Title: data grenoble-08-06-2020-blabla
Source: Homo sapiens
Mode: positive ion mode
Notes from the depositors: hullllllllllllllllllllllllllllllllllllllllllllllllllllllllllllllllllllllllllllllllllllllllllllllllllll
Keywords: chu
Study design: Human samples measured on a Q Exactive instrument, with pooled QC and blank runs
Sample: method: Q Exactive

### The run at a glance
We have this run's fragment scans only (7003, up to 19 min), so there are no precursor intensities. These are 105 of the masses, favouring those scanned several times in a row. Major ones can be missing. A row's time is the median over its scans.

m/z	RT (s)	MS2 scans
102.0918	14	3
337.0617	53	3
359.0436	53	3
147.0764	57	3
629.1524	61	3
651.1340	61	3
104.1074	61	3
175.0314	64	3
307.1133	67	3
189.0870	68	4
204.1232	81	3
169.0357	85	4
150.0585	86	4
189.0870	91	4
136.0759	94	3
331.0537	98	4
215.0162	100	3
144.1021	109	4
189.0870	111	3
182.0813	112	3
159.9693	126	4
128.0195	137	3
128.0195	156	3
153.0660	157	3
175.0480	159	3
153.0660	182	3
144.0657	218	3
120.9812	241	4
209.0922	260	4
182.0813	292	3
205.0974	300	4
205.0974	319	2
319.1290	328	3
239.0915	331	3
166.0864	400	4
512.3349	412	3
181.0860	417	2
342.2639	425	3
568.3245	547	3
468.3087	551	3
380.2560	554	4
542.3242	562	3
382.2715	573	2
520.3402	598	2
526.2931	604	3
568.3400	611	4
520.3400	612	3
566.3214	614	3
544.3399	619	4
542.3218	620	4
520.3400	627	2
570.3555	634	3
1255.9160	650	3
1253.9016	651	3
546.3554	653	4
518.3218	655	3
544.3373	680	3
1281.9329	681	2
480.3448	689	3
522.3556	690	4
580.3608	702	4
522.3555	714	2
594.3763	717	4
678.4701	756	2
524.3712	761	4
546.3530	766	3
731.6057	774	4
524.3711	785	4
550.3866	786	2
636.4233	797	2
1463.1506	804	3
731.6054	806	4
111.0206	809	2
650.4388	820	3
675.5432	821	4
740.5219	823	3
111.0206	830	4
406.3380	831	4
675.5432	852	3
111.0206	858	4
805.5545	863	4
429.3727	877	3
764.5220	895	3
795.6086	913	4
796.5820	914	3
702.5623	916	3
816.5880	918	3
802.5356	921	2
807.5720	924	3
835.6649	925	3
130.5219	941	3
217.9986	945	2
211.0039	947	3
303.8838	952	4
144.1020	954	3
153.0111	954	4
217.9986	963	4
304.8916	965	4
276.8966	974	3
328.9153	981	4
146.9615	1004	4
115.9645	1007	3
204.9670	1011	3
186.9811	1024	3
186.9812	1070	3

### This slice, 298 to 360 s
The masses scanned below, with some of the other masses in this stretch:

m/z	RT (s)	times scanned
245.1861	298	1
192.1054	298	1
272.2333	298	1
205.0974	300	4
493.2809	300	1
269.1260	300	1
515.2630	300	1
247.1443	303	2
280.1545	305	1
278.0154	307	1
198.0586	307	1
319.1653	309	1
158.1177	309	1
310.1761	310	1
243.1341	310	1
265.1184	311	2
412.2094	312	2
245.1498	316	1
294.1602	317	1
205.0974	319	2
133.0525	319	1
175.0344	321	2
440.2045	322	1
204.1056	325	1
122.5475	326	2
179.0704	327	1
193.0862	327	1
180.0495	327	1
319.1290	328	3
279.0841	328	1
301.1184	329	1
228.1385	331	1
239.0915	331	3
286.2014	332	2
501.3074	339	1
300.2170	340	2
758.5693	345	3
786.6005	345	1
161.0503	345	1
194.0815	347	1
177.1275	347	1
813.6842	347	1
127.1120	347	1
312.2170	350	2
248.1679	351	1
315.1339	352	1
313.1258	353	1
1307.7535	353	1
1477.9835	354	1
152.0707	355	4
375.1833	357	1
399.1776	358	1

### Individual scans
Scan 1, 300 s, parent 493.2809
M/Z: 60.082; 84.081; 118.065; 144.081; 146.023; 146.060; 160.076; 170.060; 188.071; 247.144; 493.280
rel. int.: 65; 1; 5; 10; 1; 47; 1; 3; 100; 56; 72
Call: Composition C28H37N4O4+; not identified further.
Fragment ions: 493.280 C28H37N4O4+ (precursor) | 188.071 C11H10NO2+ | 146.060 C9H8NO+ | 144.081 C10H10N+ | 118.065 C8H8N+ | 60.082 C3H10N+

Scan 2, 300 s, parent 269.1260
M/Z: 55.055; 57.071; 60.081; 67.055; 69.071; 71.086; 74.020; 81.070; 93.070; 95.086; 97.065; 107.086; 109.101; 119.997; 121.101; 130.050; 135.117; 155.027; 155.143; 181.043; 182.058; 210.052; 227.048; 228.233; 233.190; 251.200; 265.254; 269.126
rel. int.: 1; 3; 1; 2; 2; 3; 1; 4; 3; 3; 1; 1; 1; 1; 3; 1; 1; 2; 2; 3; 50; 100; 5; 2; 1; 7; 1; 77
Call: [M+Na]+ of C14H18N2O2, probably Hypaphorine, C[N+](C)(C)C(Cc1c[nH]c2ccccc12)C(=O)O.
Ranked candidates: Hypaphorine, C[N+](C)(C)C(Cc1c[nH]c2ccccc12)C(=O)O as [M+Na]+ 78% | 3-(1H-indol-3-yl)-2-(propylamino)propanoic acid, CCCNC(Cc1c[nH]c2ccccc12)C(=O)O as [M+Na]+ 7% | not listed 15%
Fragment ions: 269.126 C14H18N2NaO2+ (precursor) | 210.052 C11H9NNaO2+ loss of C3H9N | 182.058 C10H9NNaO+ loss of C4H9NO | 81.070 C6H9+

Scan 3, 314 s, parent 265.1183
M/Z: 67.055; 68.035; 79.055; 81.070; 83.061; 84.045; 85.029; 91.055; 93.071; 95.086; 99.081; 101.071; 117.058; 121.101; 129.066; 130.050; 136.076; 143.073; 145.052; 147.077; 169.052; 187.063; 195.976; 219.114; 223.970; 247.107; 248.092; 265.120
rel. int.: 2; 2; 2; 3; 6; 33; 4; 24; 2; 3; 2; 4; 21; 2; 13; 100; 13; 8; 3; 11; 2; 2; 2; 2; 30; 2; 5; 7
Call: Composition C13H17N2O4+; not identified further.
Fragment ions: 265.120 C13H17N2O4+ (precursor) | 248.092 C13H14NO4+ loss of NH3 | 147.077 C5H11N2O3+ | 136.076 C8H10NO+ | 130.050 C5H8NO3+ | 129.066 C5H9N2O2+ | 117.058 C8H7N+• | 101.071 C4H9N2O+ | 91.055 C7H7+ | 85.029 C4H5O2+ | 84.045 C4H6NO+ | 83.061 C4H7N2+

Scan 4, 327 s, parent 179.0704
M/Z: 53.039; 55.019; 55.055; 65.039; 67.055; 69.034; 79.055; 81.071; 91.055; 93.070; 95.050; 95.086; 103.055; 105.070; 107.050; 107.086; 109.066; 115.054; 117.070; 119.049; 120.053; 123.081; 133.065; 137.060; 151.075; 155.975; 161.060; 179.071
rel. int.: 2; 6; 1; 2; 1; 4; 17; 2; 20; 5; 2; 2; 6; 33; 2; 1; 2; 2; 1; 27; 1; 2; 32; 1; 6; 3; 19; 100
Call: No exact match. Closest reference: 1-acetyl-2,4-dimethoxybenzene, COc1ccc(C(C)=O)c(OC)c1 ([M+H]+ 181.0859), shifted by -2.0157 (-H2). So [M+H]+ of C10H10O3. The formula is firmer than the structure.
Fragment ions: 179.071 C10H11O3+ (precursor) | 161.060 C10H9O2+ loss of H2O | 151.075 C9H11O2+ loss of CO | 137.060 C8H9O2+ loss of C2H2O | 133.065 C9H9O+ loss of CH2O2 | 123.081 C8H11O+ loss of C2O2 | 119.049 C8H7O+ loss of C2H4O2 | 117.070 C9H9+ loss of CH2O3 | 115.054 C9H7+ loss of CH2O2 + H2O | 109.066 C7H9O+ loss of C3H2O2 | 107.086 C8H11+ loss of C2O3 | 107.050 C7H7O+ loss of C3H4O2 | 105.070 C8H9+ loss of C2H2O3 | 103.055 C8H7+ loss of C2H4O3 | 95.086 C7H11+ loss of C3O3 | 95.050 C6H7O+ loss of C4H4O2 | 93.070 C7H9+ loss of C3H2O3 | 91.055 C7H7+ loss of C3H4O3 | 79.055 C6H7+ | 55.019 C3H3O+ | 53.039 C4H5+

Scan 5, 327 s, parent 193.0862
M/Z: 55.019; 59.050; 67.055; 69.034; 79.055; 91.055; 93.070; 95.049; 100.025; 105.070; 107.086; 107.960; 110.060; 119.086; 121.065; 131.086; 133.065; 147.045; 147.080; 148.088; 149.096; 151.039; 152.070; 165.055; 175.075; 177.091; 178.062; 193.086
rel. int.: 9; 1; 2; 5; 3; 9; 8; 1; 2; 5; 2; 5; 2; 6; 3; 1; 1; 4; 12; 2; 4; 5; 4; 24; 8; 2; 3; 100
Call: Composition C11H13O3+; not identified further. May be an in-source fragment.
Fragment ions: 193.086 C11H13O3+ (precursor) | 178.062 C10H10O3+• | 175.075 C11H11O2+ loss of H2O | 165.055 C9H9O3+ loss of C2H4 | 151.039 C8H7O3+ loss of C3H6 | 149.096 C10H13O+ loss of CO2 | 147.080 C10H11O+ loss of CH2O2 | 147.045 C9H7O2+ loss of C2H6O | 133.065 C9H9O+ loss of C2H4O2 | 131.086 C10H11+ loss of CH2O3 | 121.065 C8H9O+ loss of C3H4O2 | 119.086 C9H11+ loss of C2H2O3 | 107.086 C8H11+ loss of C3H2O3 | 105.070 C8H9+ loss of C3H4O3 | 95.049 C6H7O+ loss of C5H6O2 | 93.070 C7H9+ | 91.055 C7H7+ | 79.055 C6H7+ | 69.034 C4H5O+ | 67.055 C5H7+ | 59.050 C3H7O+ | 55.019 C3H3O+

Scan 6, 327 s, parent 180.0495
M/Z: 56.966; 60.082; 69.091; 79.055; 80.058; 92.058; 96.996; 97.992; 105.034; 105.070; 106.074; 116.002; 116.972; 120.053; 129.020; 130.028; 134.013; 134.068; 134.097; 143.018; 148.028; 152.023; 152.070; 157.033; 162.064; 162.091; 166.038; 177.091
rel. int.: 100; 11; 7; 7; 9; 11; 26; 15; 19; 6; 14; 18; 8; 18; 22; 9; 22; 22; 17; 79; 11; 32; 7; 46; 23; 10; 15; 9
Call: Low-mass fragments fit 105.070 C8H9+, 79.055 C6H7+.

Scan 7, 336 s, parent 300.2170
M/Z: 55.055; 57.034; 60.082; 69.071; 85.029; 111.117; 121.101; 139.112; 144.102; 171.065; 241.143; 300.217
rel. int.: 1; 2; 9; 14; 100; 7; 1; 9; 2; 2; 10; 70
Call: Lipid: CAR 9:1 (C16H29NO4, [M+H]+).
Fragment ions: 300.217 C16H30NO4+ (precursor) | 241.143 C13H21O4+ loss of C3H9N | 139.112 C9H15O+ | 111.117 C8H15+ | 85.029 C4H5O2+ | 69.071 C5H9+ | 60.082 C3H10N+

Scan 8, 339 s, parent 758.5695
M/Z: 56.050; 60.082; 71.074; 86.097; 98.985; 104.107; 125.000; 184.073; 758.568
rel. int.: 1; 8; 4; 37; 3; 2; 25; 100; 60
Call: [M+H]+ of PC 34:2, C42H80NO8P (rule-based lipid annotation). Only the total of carbons and double bonds is known.
Fragment ions: 758.568 C42H81NO8P+ (precursor) | 184.073 C5H15NO4P+ | 125.000 C2H6O4P+ | 86.097 C5H12N+ | 60.082 C3H10N+

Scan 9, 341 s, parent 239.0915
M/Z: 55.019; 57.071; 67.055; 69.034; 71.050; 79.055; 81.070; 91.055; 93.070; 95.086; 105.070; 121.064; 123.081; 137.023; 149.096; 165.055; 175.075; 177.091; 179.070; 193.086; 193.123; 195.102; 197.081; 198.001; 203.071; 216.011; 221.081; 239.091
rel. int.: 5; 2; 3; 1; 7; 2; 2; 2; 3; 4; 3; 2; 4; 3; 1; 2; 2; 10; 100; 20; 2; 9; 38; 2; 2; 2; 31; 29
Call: Composition C12H15O5+; not identified further.
Fragment ions: 239.091 C12H15O5+ (precursor) | 197.081 C10H13O4+ loss of C2H2O | 195.102 C11H15O3+ loss of CO2 | 193.086 C11H13O3+ loss of CH2O2 | 179.070 C10H11O3+ loss of C2H4O2 | 177.091 C11H13O2+ loss of CH2O3 | 123.081 C8H11O+ | 71.050 C4H7O+ | 55.019 C3H3O+

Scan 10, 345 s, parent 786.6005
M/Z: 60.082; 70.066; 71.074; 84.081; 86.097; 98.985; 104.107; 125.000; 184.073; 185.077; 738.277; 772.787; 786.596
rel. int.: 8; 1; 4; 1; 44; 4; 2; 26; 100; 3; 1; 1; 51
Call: Lipid: PC 36:2 (C44H84NO8P, [M+H]+). Only the total of carbons and double bonds is known.
Fragment ions: 786.596 C44H85NO8P+ (precursor) | 184.073 C5H15NO4P+ | 125.000 C2H6O4P+ | 86.097 C5H12N+ | 60.082 C3H10N+

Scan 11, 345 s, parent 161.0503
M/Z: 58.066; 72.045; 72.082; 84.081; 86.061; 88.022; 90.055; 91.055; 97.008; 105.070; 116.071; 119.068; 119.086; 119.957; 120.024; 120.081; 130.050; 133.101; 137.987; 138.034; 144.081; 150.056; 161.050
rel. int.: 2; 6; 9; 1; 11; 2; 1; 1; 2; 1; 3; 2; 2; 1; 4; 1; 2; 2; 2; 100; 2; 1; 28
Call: Low-mass fragments fit 86.061 C4H8NO+, 72.082 C4H10N+, 72.045 C3H6NO+.

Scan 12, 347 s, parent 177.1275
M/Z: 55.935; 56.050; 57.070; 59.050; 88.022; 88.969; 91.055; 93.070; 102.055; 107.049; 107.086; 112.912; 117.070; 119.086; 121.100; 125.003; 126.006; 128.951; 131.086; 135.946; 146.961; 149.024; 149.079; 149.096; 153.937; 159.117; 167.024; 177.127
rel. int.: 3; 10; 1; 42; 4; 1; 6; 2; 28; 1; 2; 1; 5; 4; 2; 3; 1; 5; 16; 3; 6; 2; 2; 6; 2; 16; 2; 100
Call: Composition C12H17O+; not identified further.
Fragment ions: 177.127 C12H17O+ (precursor) | 159.117 C12H15+ loss of H2O | 149.096 C10H13O+ loss of C2H4 | 131.086 C10H11+ loss of C2H6O | 119.086 C9H11+ loss of C3H6O | 117.070 C9H9+ loss of C3H8O | 107.086 C8H11+ loss of C4H6O | 93.070 C7H9+ loss of C5H8O | 91.055 C7H7+ loss of C5H10O | 59.050 C3H7O+

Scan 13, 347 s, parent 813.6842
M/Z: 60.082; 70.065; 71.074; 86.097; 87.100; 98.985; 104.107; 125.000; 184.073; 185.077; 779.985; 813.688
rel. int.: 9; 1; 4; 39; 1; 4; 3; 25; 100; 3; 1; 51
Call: Level 3: SM 42:2;O2 | C47H93N2O6P | [M+H]+.
Fragment ions: 813.688 C47H94N2O6P+ (precursor) | 184.073 C5H15NO4P+ | 125.000 C2H6O4P+ | 86.097 C5H12N+ | 60.082 C3H10N+

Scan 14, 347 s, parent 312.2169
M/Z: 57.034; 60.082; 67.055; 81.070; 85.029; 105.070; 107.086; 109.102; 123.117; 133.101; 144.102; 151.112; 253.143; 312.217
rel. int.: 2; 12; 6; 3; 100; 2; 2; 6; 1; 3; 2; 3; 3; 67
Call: Lipid: CAR 10:2 (C17H29NO4, [M+H]+). Double-bond position and branching are not determined.
Fragment ions: 312.217 C17H30NO4+ (precursor) | 109.102 C8H13+ | 85.029 C4H5O2+ | 67.055 C5H7+ | 60.082 C3H10N+

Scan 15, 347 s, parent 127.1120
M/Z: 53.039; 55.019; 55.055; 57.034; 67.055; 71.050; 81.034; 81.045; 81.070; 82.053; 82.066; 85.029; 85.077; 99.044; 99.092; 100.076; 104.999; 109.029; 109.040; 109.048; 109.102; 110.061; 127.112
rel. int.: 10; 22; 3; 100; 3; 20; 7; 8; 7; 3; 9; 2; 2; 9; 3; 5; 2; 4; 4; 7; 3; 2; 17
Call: Ion C8H15O+, likely [M+H]+ of C8H14O; structure open.
Ranked candidates for C8H14O [M+H]+: octenal, CCCCCC=CC=O 46% | Oct-1-en-3-one, C=CC(=O)CCCCC 20% | 5-methylhept-1-en-3-one, C=CC(=O)CC(C)CC 4% | not listed 30%
Fragment ions: 127.112 C8H15O+ (precursor) | 81.070 C6H9+ loss of C2H6O | 71.050 C4H7O+ loss of C4H8 | 57.034 C3H5O+ loss of C5H10 | 55.019 C3H3O+ loss of C5H12 | 53.039 C4H5+ loss of C4H10O

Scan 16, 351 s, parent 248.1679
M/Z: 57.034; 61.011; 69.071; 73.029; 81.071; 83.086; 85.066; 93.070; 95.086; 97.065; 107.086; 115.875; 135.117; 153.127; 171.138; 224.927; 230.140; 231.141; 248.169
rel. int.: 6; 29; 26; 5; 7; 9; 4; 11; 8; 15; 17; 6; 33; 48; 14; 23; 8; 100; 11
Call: Composition C12H26NO2S+; not identified further.
Fragment ions: 248.169 C12H26NO2S+ (precursor) | 231.141 C12H23O2S+ loss of NH3 | 171.138 C10H19O2+ loss of C2H7NS | 153.127 C10H17O+ | 135.117 C10H15+ | 107.086 C8H11+ | 97.065 C6H9O+ | 95.086 C7H11+ | 93.070 C7H9+ | 85.066 C5H9O+ | 83.086 C6H11+ | 81.071 C6H9+ | 73.029 C3H5O2+ | 69.071 C5H9+ | 61.011 C2H5S+ | 57.034 C3H5O+

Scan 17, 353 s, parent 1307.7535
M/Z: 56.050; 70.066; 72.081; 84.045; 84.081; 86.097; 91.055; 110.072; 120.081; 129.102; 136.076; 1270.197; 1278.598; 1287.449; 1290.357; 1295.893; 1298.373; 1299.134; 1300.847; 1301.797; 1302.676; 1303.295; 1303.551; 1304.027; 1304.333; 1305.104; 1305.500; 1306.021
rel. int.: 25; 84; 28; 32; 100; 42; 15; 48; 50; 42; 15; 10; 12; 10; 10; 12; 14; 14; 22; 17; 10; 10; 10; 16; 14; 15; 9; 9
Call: Low-mass fragments fit 136.076 C8H10NO+, 120.081 C8H10N+, 110.072 C5H8N3+, 91.055 C7H7+, 86.097 C5H12N+, 84.081 C5H10N+, 84.045 C4H6NO+, 72.081 C4H10N+, 70.066 C4H8N+.

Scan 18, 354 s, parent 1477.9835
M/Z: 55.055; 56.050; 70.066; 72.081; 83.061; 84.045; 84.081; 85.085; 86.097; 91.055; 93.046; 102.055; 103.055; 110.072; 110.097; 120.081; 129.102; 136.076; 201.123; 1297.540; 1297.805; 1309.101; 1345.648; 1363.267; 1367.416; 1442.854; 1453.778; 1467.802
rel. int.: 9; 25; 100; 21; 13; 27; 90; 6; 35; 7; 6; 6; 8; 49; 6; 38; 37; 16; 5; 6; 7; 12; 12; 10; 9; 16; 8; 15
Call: Low-mass fragments fit 136.076 C8H10NO+, 129.102 C6H13N2O+, 120.081 C8H10N+, 110.097 C7H12N+, 110.072 C5H8N3+, 103.055 C8H7+, 102.055 C4H8NO2+, 91.055 C7H7+, 86.097 C5H12N+, 84.081 C5H10N+, 84.045 C4H6NO+, 83.061 C4H7N2+, 72.081 C4H10N+, 70.066 C4H8N+.

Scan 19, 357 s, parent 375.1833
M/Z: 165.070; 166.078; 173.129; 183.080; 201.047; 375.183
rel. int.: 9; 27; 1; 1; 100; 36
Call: Hydroxyzine, OCCOCCN1CCN(C(c2ccccc2)c2ccc(Cl)cc2)CC1; C21H27ClN2O2, [M+H]+. No standard was run. Likely class: Benzene and substituted derivatives.
Ranked candidates for C21H27ClN2O2 [M+H]+: Hydroxyzine, OCCOCCN1CCN(C(c2ccccc2)c2ccc(Cl)cc2)CC1 91% | not listed 9%
Fragment ions: 375.183 C21H28ClN2O2+ (precursor) | 201.047 C13H10Cl+ from *C(c1ccccc1)c1ccc(Cl)cc1 | 166.078 C13H10+• | 165.070 C13H9+

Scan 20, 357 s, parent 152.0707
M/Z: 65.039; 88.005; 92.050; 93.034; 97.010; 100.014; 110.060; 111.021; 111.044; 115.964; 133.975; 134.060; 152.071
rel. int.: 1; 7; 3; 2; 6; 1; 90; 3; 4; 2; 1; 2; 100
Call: [M+H]+, C8H9NO2, CC(=O)Nc1ccc(O)cc1, Acetaminophen [level 2] Could also be 3-Acetamidophenol (CC(=O)Nc1cccc(O)c1).
Fragment ions: 152.071 C8H10NO2+ (precursor) | 134.060 C8H8NO+ loss of H2O | 111.044 C6H7O2+ loss of C2H3N | 110.060 C6H8NO+ loss of C2H2O | 93.034 C6H5O+ loss of C2H5NO | 92.050 C6H6N+ loss of C2H4O2 | 65.039 C5H5+ loss of C3H5NO2

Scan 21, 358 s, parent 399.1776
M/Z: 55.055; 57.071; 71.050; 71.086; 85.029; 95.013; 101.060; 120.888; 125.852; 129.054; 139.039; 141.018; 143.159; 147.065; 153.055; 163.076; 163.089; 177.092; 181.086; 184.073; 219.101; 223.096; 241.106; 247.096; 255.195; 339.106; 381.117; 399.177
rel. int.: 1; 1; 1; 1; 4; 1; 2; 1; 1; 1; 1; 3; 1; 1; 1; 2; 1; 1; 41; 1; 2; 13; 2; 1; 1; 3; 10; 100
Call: Low-mass fragments fit 85.029 C4H5O2+.

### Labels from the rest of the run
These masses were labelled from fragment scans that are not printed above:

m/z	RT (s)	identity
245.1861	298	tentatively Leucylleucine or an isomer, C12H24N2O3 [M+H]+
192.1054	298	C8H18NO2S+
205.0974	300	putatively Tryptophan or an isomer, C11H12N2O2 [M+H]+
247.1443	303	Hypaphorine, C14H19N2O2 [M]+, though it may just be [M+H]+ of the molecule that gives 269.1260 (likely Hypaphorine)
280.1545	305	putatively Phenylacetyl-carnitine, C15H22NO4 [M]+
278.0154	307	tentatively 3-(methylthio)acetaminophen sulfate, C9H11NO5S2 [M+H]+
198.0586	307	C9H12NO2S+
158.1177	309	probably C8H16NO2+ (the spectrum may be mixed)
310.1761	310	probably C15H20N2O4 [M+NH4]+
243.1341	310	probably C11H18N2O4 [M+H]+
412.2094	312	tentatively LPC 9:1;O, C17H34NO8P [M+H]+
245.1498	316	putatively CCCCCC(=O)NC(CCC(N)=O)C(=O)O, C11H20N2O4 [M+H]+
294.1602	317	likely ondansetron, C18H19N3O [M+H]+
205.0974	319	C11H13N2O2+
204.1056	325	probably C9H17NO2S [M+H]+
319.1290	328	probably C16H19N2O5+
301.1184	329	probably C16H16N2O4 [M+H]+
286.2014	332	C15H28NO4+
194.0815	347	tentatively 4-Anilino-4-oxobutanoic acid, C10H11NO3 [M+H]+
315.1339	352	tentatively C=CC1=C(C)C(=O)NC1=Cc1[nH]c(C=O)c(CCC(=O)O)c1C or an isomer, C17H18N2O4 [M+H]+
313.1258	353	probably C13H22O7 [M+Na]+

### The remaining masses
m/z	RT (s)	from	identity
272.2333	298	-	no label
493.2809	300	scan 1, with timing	probably [2M+H]+ of the molecule that gives 269.1260 (likely Hypaphorine)
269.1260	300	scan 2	likely Hypaphorine, C14H18N2O2 [M+Na]+
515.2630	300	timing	probably [2M+Na]+ of the molecule that gives 269.1260 (likely Hypaphorine)
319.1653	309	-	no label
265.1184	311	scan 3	C13H17N2O4+
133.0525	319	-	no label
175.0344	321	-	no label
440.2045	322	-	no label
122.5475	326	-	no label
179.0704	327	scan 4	probably C10H10O3 [M+H]+
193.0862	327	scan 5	C11H13O3+
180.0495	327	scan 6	no label
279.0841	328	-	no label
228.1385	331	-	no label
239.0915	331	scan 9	C12H15O5+
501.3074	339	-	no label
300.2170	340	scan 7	CAR 9:1, C16H29NO4 [M+H]+
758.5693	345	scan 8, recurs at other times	PC 34:2, C42H80NO8P [M+H]+ (perhaps background, or a peak's tail)
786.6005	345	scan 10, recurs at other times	PC 36:2, C44H84NO8P [M+H]+ (perhaps background, or a peak's tail)
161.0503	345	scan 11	no label
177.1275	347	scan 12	C12H17O+
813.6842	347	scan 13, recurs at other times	SM 42:2;O2, C47H93N2O6P [M+H]+ (perhaps background, or a peak's tail)
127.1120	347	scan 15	probably C8H14O [M+H]+
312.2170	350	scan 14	CAR 10:2, C17H29NO4 [M+H]+
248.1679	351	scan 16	C12H26NO2S+
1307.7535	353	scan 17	no label
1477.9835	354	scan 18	no label
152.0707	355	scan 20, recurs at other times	putatively Acetaminophen or an isomer, C8H9NO2 [M+H]+ (perhaps background, or a peak's tail)
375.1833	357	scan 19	Hydroxyzine, C21H27ClN2O2 [M+H]+
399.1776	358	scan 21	no label

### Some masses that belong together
- At 300 s, 3 masses probably come from one molecule, likely Hypaphorine (C14H18N2O2): 269.1260 [M+Na]+, 493.2809 [2M+H]+ and 515.2630 [2M+Na]+.